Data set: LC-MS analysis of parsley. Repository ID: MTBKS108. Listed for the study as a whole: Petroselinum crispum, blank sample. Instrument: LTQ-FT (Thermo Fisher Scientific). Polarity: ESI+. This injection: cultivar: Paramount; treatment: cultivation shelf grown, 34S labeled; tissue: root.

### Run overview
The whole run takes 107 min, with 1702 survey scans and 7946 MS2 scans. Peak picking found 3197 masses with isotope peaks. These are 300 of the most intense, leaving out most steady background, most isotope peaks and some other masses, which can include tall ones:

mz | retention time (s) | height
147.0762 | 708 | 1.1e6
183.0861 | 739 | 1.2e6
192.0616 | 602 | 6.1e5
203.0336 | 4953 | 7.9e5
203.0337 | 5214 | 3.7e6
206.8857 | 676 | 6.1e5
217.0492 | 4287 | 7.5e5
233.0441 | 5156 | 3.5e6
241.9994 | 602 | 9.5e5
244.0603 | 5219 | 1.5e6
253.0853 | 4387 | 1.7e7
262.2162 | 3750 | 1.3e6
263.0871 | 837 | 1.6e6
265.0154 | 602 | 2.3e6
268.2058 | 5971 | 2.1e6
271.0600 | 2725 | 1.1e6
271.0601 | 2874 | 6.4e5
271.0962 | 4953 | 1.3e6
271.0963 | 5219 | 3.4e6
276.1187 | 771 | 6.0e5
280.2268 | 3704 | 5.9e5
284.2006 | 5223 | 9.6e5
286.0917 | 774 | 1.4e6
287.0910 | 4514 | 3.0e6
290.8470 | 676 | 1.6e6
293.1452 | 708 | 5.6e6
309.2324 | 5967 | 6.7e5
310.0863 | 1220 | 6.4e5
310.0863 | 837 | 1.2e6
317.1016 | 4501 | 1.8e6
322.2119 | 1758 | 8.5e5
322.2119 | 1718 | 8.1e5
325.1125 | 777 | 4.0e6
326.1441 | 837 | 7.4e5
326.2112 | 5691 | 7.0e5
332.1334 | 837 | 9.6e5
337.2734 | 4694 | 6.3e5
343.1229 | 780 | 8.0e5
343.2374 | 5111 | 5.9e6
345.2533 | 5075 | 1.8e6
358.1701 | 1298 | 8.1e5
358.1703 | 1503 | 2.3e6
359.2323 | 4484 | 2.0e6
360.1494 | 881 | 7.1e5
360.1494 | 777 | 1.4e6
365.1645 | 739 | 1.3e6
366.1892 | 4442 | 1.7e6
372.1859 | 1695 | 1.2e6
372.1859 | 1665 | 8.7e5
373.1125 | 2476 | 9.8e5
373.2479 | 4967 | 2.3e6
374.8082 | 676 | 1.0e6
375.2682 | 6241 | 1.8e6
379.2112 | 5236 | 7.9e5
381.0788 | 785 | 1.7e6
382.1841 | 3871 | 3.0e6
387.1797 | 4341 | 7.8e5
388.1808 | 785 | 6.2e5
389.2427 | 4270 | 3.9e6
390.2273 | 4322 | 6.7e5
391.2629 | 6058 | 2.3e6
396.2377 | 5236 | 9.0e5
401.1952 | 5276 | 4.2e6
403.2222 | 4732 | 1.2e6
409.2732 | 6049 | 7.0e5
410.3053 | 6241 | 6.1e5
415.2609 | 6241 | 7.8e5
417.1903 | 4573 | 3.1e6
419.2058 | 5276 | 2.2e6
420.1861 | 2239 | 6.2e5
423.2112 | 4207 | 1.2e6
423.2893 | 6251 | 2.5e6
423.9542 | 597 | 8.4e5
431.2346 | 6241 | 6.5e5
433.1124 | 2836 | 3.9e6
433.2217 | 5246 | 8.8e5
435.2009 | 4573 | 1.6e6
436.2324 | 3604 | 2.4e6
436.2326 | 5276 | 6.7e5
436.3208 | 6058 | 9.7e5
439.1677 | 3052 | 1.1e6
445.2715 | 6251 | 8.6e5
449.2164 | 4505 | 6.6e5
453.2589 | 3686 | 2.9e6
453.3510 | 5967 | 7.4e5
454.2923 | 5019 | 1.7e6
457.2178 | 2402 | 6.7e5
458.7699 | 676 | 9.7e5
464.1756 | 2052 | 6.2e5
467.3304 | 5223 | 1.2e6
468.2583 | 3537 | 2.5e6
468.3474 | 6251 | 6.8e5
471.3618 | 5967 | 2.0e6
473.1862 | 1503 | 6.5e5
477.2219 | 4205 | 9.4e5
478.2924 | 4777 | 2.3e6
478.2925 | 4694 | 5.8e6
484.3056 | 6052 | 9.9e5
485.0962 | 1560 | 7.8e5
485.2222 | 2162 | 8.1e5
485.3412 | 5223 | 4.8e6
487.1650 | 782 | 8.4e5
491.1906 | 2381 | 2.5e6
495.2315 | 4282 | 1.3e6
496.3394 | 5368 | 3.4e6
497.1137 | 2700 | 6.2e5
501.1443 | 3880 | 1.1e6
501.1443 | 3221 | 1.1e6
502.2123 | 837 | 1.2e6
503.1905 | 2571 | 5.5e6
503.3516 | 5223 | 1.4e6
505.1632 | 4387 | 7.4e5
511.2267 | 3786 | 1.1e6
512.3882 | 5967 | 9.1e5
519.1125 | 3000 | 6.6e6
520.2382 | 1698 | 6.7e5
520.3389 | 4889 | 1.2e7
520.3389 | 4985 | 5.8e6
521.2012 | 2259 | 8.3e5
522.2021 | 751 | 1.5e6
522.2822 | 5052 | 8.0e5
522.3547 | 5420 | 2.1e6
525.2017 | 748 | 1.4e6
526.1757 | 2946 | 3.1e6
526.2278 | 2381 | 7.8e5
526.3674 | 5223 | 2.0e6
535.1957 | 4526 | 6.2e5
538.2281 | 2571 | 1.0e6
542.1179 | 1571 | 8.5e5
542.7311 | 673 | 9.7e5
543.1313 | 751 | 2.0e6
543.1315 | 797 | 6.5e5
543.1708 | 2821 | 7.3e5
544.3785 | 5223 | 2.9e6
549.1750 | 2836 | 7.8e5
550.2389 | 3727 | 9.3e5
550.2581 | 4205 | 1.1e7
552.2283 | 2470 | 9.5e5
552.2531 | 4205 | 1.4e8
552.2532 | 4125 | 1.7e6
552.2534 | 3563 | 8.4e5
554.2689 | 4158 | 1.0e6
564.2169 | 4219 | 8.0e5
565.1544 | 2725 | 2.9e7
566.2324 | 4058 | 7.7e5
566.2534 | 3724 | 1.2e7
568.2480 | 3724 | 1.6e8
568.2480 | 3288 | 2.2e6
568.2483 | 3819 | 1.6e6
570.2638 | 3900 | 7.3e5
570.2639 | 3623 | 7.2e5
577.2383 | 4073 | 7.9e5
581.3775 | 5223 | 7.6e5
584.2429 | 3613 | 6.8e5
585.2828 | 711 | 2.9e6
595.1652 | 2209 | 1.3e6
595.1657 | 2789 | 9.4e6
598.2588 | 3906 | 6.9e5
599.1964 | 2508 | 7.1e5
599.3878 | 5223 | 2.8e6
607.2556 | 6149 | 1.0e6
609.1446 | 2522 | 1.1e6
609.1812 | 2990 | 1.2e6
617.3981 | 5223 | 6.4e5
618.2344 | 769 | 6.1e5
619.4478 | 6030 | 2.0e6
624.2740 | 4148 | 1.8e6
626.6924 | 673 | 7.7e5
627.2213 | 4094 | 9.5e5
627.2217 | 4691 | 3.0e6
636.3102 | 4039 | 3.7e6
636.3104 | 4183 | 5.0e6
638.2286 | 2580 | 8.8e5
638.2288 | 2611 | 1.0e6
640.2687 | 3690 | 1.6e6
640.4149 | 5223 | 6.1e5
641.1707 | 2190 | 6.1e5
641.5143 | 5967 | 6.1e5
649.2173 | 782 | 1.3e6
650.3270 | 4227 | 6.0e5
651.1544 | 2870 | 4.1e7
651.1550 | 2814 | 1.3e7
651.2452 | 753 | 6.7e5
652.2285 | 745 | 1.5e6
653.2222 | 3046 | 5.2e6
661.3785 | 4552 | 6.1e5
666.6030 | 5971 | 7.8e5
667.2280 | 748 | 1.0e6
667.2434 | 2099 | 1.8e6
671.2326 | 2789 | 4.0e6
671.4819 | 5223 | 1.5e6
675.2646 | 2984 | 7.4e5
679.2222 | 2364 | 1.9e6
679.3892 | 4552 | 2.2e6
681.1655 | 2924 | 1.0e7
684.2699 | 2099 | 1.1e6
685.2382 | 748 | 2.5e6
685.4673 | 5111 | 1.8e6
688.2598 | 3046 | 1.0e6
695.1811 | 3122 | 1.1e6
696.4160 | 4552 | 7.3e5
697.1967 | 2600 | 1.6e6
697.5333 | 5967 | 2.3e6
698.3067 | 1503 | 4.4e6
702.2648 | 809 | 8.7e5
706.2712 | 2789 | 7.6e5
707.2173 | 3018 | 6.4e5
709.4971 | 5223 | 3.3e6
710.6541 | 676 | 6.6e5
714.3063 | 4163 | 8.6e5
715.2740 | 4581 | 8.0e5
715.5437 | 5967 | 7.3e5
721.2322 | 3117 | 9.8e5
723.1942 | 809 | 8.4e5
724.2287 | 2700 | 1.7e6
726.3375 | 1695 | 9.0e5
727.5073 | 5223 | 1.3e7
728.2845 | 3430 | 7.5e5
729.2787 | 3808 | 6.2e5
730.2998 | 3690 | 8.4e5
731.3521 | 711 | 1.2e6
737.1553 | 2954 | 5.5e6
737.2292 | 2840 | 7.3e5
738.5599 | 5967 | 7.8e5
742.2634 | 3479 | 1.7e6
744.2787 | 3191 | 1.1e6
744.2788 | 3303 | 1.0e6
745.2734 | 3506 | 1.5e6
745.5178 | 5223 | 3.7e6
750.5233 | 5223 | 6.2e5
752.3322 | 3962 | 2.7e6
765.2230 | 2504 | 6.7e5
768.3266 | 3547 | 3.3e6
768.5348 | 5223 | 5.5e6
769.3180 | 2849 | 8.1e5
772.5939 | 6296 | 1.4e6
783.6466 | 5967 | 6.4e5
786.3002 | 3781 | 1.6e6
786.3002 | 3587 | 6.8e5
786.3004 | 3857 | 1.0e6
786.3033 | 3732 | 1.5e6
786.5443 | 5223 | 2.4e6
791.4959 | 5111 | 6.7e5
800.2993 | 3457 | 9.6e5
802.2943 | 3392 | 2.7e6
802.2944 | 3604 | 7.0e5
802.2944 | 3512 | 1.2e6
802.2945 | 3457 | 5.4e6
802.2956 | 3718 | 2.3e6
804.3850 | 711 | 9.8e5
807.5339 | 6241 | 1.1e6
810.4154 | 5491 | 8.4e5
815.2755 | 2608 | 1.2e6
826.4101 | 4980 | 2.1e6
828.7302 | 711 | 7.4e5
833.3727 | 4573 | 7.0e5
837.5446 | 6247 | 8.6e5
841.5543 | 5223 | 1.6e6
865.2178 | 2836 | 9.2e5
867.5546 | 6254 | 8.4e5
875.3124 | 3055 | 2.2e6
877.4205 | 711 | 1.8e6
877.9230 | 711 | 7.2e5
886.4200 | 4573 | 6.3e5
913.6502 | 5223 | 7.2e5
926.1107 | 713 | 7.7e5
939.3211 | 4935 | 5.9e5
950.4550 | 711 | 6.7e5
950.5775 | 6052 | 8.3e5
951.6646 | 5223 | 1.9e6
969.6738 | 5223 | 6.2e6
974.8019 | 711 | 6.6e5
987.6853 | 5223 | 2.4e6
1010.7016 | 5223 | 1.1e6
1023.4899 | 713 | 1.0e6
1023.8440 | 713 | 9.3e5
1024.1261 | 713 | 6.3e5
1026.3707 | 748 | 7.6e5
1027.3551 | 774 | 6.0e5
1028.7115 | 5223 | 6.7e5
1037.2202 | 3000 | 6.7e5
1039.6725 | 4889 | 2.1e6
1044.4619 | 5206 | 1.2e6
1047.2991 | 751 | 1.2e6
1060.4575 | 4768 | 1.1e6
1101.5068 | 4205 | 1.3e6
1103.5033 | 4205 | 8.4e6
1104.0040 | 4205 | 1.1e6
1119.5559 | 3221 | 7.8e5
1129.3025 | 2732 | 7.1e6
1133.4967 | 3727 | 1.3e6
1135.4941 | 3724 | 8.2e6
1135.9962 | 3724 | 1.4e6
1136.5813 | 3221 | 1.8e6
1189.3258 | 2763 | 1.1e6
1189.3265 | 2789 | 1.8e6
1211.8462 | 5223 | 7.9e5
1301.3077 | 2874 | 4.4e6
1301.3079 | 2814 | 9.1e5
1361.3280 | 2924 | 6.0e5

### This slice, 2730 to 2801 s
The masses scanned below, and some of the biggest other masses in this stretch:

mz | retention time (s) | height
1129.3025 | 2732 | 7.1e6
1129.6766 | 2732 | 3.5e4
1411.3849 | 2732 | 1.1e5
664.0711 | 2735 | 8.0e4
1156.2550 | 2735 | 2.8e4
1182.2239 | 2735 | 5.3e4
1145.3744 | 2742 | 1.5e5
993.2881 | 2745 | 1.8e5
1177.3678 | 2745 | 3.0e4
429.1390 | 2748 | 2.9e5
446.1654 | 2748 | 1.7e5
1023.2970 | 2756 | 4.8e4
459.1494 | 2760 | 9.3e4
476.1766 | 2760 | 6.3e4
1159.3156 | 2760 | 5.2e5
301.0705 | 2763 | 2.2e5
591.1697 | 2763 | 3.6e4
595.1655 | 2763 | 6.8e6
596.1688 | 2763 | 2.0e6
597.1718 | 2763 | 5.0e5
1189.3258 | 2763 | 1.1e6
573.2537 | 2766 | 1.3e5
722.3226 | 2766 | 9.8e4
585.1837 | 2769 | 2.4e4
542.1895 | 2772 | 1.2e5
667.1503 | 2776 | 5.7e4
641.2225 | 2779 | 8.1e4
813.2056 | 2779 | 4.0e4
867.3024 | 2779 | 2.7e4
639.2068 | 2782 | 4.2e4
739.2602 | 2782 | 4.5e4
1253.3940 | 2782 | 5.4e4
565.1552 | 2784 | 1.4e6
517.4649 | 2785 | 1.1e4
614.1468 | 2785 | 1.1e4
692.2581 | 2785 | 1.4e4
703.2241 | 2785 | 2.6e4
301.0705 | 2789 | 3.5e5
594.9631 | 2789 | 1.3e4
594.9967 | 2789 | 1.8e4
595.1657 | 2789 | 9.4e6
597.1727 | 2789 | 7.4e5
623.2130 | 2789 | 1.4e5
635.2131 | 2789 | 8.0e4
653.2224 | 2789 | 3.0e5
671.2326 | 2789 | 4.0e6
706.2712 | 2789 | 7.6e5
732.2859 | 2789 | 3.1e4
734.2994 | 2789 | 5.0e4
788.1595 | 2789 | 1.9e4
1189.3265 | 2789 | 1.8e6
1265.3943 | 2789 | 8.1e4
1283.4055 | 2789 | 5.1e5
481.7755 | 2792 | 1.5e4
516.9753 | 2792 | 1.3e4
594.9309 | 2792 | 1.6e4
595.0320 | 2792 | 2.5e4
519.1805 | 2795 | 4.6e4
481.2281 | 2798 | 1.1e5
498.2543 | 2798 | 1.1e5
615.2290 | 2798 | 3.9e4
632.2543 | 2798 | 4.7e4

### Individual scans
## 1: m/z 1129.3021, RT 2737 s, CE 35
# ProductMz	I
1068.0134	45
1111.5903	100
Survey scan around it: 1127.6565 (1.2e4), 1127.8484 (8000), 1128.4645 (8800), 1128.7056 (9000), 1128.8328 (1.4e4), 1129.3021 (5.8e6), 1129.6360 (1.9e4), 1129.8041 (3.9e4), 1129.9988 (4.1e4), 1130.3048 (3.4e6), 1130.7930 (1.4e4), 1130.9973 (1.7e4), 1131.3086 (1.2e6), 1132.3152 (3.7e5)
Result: Best ion formula, uncertain: C52H57O28+. Another ion of the same compound would help confirm this.

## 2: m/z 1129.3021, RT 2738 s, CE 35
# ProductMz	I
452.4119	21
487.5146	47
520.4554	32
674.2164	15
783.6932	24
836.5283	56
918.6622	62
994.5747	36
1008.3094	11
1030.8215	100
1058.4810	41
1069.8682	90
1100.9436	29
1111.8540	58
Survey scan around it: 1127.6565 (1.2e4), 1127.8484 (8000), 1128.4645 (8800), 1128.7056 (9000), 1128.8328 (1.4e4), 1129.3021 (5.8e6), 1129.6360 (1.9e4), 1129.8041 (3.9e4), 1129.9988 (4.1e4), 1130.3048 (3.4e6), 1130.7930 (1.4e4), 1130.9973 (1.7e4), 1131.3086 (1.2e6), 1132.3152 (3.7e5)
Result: Best ion formula, uncertain: C52H57O28+. Another ion of the same compound would help confirm this. Much of the strong signal is not assigned to this ion.

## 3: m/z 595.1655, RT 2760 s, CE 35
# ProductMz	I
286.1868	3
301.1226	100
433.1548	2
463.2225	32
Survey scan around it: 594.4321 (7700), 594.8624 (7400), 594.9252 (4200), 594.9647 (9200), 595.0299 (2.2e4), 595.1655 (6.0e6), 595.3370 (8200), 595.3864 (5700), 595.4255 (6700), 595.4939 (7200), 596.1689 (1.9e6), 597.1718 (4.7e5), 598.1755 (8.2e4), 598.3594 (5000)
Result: Best ion formula, uncertain: C27H31O15+. A better scan would help confirm this.
Fragment ions:
  301.1226 C21H17O2+

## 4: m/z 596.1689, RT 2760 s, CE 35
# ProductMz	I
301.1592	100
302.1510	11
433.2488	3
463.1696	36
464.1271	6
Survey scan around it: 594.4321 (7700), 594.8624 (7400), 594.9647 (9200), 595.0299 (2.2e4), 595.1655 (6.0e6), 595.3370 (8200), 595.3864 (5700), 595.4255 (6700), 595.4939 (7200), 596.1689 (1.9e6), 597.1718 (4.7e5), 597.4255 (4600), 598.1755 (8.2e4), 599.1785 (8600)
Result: Best ion formula, uncertain: C27H31O15+. What was isolated is the M+1 isotope of that ion.

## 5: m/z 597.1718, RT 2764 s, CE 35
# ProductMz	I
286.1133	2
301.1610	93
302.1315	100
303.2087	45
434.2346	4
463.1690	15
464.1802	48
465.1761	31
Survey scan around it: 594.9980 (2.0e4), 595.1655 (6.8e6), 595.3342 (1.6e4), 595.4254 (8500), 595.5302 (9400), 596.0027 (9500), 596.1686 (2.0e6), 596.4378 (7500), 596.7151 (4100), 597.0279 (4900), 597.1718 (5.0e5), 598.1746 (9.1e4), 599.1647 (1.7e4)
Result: Best ion formula, uncertain: C27H31O15+. What was isolated is the M+2 isotope of that ion.

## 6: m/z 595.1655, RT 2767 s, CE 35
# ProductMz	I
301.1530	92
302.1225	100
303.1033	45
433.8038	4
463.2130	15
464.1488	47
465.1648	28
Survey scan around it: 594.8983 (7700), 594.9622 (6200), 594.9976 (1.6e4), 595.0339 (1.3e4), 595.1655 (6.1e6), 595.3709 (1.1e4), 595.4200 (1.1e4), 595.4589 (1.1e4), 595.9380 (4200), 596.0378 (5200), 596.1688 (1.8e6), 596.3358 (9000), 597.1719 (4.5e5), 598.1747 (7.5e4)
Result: Best ion formula, uncertain: C27H31O15+. A better scan would help confirm this.

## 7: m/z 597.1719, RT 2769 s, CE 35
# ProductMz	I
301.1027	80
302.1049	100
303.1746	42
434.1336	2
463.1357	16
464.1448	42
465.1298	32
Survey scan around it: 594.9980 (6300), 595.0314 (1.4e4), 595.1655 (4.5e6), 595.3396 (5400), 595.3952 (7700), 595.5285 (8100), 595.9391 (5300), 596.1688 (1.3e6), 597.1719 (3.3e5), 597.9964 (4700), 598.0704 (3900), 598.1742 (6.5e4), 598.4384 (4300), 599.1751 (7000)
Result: Best ion formula, uncertain: C27H31O15+. What was isolated is the M+2 isotope of that ion.

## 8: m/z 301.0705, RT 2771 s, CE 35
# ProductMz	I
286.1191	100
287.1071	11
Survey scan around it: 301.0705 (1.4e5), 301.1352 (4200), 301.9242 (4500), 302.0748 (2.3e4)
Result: Ion formula C16H13O6+; adduct and structure open. A better scan would help confirm this. Much of the strong signal is not assigned to this ion.

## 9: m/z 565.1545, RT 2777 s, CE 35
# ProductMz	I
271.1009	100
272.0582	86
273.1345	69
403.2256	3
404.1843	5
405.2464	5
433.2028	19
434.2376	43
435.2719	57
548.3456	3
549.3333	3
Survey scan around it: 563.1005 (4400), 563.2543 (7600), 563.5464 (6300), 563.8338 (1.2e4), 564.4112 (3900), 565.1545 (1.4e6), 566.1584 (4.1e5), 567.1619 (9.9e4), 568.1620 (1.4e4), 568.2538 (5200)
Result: Best ion formula, uncertain: C26H29O14+. A better scan would help confirm this. Much of the strong signal is not assigned to this ion.

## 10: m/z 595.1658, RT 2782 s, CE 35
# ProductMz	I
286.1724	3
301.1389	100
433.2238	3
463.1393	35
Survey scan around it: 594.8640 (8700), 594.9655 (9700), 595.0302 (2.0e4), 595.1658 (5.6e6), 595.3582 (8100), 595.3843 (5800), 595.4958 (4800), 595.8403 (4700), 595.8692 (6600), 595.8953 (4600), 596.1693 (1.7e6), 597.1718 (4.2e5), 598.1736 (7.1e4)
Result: Ion formula C27H31O15+; adduct and structure open. A better scan would help confirm this. Much of the strong signal is not assigned to this ion.

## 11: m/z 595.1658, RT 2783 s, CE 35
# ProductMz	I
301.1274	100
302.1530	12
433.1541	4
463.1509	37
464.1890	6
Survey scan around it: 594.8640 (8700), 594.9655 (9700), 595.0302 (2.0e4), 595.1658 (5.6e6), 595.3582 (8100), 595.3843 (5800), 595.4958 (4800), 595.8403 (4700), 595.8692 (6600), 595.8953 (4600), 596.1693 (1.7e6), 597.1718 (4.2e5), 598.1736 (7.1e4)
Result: Best ion formula, uncertain: C27H31O15+. A better scan would help confirm this.
Fragment ions:
  301.1274 C14H21O7+

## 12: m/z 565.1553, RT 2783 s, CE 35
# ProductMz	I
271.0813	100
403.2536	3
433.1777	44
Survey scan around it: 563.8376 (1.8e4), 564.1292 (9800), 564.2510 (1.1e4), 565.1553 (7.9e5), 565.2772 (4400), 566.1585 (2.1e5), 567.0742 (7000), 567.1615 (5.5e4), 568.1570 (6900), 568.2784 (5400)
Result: Best ion formula, uncertain: C26H29O14+. A better scan would help confirm this.
Fragment ions:
  271.0813 C12H15O7+

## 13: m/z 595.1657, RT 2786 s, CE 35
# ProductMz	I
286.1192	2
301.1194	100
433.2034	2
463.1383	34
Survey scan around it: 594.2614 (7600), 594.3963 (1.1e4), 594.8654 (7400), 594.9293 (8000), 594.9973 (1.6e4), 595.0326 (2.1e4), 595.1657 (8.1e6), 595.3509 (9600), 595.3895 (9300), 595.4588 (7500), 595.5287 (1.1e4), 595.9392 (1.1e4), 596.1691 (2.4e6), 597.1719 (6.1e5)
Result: Best ion formula, uncertain: C27H31O15+. A better scan would help confirm this.

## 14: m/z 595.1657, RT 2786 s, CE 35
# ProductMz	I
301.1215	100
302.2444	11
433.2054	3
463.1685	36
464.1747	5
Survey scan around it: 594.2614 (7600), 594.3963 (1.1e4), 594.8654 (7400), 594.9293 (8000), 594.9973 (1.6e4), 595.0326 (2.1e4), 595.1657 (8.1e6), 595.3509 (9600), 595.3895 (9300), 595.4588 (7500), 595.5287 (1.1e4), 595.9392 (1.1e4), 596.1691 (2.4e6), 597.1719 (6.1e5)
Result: Best ion formula, uncertain: C27H31O15+. A better scan would help confirm this.
Fragment ions:
  301.1215 C21H17O2+

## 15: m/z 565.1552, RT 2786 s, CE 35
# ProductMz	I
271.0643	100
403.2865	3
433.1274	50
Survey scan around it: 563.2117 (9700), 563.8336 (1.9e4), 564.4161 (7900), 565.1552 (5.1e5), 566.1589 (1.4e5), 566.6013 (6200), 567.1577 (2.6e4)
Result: Best ion formula, uncertain: C26H29O14+.

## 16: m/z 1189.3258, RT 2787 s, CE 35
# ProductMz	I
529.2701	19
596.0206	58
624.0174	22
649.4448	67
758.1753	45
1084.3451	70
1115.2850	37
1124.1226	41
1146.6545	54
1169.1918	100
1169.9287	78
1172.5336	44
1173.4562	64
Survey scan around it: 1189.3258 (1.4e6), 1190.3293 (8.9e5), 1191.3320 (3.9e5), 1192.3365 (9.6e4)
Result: Best ion formula, uncertain: C54H61O30+. A better scan would help confirm this. Much of the strong signal is not assigned to this ion.

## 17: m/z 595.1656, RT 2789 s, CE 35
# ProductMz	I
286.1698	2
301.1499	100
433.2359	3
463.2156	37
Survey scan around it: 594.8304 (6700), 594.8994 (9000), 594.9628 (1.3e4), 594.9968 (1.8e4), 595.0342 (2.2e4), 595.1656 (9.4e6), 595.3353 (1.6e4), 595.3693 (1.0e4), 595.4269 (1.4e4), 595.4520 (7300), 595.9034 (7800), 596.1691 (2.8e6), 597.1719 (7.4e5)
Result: Ion formula C27H31O15+; adduct and structure open. A better scan would help confirm this.

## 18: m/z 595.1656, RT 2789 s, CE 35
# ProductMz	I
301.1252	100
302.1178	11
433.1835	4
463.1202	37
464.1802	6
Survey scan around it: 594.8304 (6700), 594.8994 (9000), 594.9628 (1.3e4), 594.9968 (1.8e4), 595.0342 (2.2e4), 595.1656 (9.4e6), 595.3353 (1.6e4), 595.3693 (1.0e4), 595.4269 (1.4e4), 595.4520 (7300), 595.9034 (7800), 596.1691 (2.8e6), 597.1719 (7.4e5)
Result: Ion formula C27H31O15+; adduct and structure open. A better scan would help confirm this.

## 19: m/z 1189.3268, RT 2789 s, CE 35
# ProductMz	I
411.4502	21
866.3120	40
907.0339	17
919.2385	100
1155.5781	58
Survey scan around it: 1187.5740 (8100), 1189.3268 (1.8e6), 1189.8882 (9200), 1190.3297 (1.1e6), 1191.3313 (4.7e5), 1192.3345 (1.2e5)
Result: Best ion formula, uncertain: C54H61O30+. A better scan would help confirm this.
Fragment ions:
  866.3120 C48H50O15+•
  907.0339 C35H23O29+
  919.2385 C38H47O26+

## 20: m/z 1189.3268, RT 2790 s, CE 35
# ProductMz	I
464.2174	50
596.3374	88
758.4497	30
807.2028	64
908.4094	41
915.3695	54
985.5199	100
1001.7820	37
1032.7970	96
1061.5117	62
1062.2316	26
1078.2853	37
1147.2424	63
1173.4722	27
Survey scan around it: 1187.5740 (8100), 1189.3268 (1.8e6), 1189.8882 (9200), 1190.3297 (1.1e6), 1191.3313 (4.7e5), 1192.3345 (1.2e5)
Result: Best ion formula, uncertain: C54H61O30+. A better scan would help confirm this. Much of the strong signal is not assigned to this ion.

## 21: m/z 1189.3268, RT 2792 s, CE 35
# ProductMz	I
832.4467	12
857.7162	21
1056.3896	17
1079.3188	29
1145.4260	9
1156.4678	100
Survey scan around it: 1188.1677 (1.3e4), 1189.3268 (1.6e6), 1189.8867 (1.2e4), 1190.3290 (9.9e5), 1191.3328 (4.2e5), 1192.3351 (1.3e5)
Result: Best ion formula, uncertain: C54H61O30+. A better scan would help confirm this. Much of the strong signal is not assigned to this ion.

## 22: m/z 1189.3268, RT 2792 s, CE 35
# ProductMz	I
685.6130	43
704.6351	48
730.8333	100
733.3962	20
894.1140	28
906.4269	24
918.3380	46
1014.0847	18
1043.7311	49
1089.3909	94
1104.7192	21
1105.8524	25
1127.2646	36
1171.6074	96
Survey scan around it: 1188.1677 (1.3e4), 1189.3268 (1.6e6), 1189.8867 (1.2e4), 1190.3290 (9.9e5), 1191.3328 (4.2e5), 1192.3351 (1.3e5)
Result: Best ion formula, uncertain: C54H61O30+. A better scan would help confirm this. Much of the strong signal is not assigned to this ion.

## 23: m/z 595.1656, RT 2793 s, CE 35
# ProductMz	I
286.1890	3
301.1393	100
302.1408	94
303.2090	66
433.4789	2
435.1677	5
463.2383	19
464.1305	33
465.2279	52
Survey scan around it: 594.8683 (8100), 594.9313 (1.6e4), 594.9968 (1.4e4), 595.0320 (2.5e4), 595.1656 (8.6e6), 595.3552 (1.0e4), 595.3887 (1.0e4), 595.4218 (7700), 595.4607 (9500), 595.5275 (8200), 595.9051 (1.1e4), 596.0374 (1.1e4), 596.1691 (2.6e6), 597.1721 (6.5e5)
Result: Best ion formula, uncertain: C27H31O15+. A better scan would help confirm this. Much of the strong signal is not assigned to this ion.

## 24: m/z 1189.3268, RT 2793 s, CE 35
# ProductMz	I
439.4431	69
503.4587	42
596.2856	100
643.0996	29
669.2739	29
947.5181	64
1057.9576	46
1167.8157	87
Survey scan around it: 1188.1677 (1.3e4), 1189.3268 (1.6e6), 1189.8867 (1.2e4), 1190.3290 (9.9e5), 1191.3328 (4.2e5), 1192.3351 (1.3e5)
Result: Best ion formula, uncertain: C54H61O30+. A better scan would help confirm this. Much of the strong signal is not assigned to this ion.

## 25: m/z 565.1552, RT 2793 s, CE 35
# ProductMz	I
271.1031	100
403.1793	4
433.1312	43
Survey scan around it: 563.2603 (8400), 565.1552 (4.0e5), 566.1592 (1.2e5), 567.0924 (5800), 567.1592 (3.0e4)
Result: Best ion formula, uncertain: C26H29O14+. A better scan would help confirm this.
Fragment ions:
  271.1031 C9H19O9+
Possible structures for C26H28O14 [M+H]+ (probability):
  0.06 CC(=O)OCC1OC(OC2=CC(=O)c3c(O)c(C)c(C)c(O)c3C2=O)C(OC(C)=O)C(OC(C)=O)C1OC(C)=O
  0.05 Schaftoside, O=c1cc(-c2ccc(O)cc2)oc2c(C3OCC(O)C(O)C3O)c(O)c(C3OC(CO)C(O)C(O)C3O)c(O)c12
  0.89 none of these

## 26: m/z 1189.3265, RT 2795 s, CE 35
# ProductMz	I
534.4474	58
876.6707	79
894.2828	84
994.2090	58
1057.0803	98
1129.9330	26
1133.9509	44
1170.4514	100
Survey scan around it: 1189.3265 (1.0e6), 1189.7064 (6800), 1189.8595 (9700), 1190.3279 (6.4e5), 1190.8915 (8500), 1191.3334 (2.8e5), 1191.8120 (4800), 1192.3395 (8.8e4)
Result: Best ion formula, uncertain: C54H61O30+. A better scan would help confirm this. Much of the strong signal is not assigned to this ion.

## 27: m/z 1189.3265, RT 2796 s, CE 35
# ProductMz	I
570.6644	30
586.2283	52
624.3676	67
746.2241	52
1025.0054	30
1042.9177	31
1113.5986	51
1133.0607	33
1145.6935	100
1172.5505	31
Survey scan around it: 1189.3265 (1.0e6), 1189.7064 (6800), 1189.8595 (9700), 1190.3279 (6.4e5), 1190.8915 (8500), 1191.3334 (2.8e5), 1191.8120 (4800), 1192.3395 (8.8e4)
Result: Best ion formula, uncertain: C54H61O30+. A better scan would help confirm this. Much of the strong signal is not assigned to this ion.

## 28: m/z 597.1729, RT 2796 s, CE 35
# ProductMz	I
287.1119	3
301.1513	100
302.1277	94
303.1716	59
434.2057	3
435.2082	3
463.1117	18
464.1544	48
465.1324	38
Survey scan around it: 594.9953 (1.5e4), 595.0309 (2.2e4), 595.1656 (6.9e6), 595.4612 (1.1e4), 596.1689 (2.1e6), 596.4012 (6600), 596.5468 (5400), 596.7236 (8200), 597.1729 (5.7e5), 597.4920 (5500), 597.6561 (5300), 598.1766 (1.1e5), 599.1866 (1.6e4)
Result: Best ion formula, uncertain: C27H31O15+. What was isolated is the M+2 isotope of that ion.

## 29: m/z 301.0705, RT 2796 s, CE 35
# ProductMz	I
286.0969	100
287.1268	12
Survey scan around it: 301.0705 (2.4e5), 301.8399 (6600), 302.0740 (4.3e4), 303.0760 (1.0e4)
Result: Best ion formula, uncertain: C16H13O6+. A better scan would help confirm this. Much of the strong signal is not assigned to this ion.

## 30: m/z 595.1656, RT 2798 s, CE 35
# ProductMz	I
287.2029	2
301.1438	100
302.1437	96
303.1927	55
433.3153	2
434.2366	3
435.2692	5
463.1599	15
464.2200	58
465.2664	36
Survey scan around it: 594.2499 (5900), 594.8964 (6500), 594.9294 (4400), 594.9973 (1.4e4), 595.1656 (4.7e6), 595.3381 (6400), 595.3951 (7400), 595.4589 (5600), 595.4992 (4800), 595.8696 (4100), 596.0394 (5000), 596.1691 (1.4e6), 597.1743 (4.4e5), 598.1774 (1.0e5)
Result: Best ion formula, uncertain: C27H31O15+. A better scan would help confirm this. Much of the strong signal is not assigned to this ion.

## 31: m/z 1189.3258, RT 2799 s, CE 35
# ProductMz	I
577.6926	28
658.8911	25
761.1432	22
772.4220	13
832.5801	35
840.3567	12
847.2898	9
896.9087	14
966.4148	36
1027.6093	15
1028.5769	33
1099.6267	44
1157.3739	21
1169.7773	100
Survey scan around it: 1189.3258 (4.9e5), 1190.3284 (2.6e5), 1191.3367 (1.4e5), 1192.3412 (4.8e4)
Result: Best ion formula, uncertain: C54H61O30+. A better scan would help confirm this. Much of the strong signal is not assigned to this ion.

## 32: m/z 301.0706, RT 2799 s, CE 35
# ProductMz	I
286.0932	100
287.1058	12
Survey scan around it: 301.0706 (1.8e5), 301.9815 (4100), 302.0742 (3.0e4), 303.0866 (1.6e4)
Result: Ion formula C16H13O6+; adduct and structure open. Possibly formed in the source. Much of the strong signal is not assigned to this ion.

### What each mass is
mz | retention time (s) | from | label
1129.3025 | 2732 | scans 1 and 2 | tentatively C52H57O28+
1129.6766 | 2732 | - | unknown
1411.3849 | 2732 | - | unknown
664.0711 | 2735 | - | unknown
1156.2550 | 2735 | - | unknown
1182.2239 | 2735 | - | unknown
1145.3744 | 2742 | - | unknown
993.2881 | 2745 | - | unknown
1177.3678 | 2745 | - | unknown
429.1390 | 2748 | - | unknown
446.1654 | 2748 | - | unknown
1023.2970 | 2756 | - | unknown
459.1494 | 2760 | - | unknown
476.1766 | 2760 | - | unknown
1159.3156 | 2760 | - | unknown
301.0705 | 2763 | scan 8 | probably C16H13O6+ (the spectrum may be mixed)
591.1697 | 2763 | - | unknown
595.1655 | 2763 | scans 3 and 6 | tentatively C27H31O15+
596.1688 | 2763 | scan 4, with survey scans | probably an isotope peak of 595.1655
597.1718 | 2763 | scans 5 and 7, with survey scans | probably an isotope peak of 595.1655
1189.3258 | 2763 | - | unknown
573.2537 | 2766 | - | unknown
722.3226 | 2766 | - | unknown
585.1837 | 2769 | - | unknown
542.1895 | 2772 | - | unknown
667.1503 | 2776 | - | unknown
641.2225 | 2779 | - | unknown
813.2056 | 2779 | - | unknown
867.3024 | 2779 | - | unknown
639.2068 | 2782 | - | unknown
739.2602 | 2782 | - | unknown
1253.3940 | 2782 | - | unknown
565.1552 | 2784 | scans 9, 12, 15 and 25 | tentatively C26H29O14+ (the spectrum may be mixed)
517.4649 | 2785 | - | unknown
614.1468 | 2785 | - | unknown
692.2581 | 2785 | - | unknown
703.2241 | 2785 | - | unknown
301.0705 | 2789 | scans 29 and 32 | tentatively C16H13O6+ (the spectrum may be mixed)
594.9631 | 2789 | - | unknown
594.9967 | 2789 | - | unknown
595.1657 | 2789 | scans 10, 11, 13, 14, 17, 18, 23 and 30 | probably C27H31O15+ (the spectrum may be mixed)
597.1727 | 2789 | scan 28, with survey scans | probably an isotope peak of 595.1657
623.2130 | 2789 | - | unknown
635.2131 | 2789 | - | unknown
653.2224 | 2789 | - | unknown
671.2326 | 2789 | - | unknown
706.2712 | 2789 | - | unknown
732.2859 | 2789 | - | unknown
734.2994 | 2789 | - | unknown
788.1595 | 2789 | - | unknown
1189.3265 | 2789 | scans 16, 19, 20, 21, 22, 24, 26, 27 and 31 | tentatively C54H61O30+ (the spectrum may be mixed)
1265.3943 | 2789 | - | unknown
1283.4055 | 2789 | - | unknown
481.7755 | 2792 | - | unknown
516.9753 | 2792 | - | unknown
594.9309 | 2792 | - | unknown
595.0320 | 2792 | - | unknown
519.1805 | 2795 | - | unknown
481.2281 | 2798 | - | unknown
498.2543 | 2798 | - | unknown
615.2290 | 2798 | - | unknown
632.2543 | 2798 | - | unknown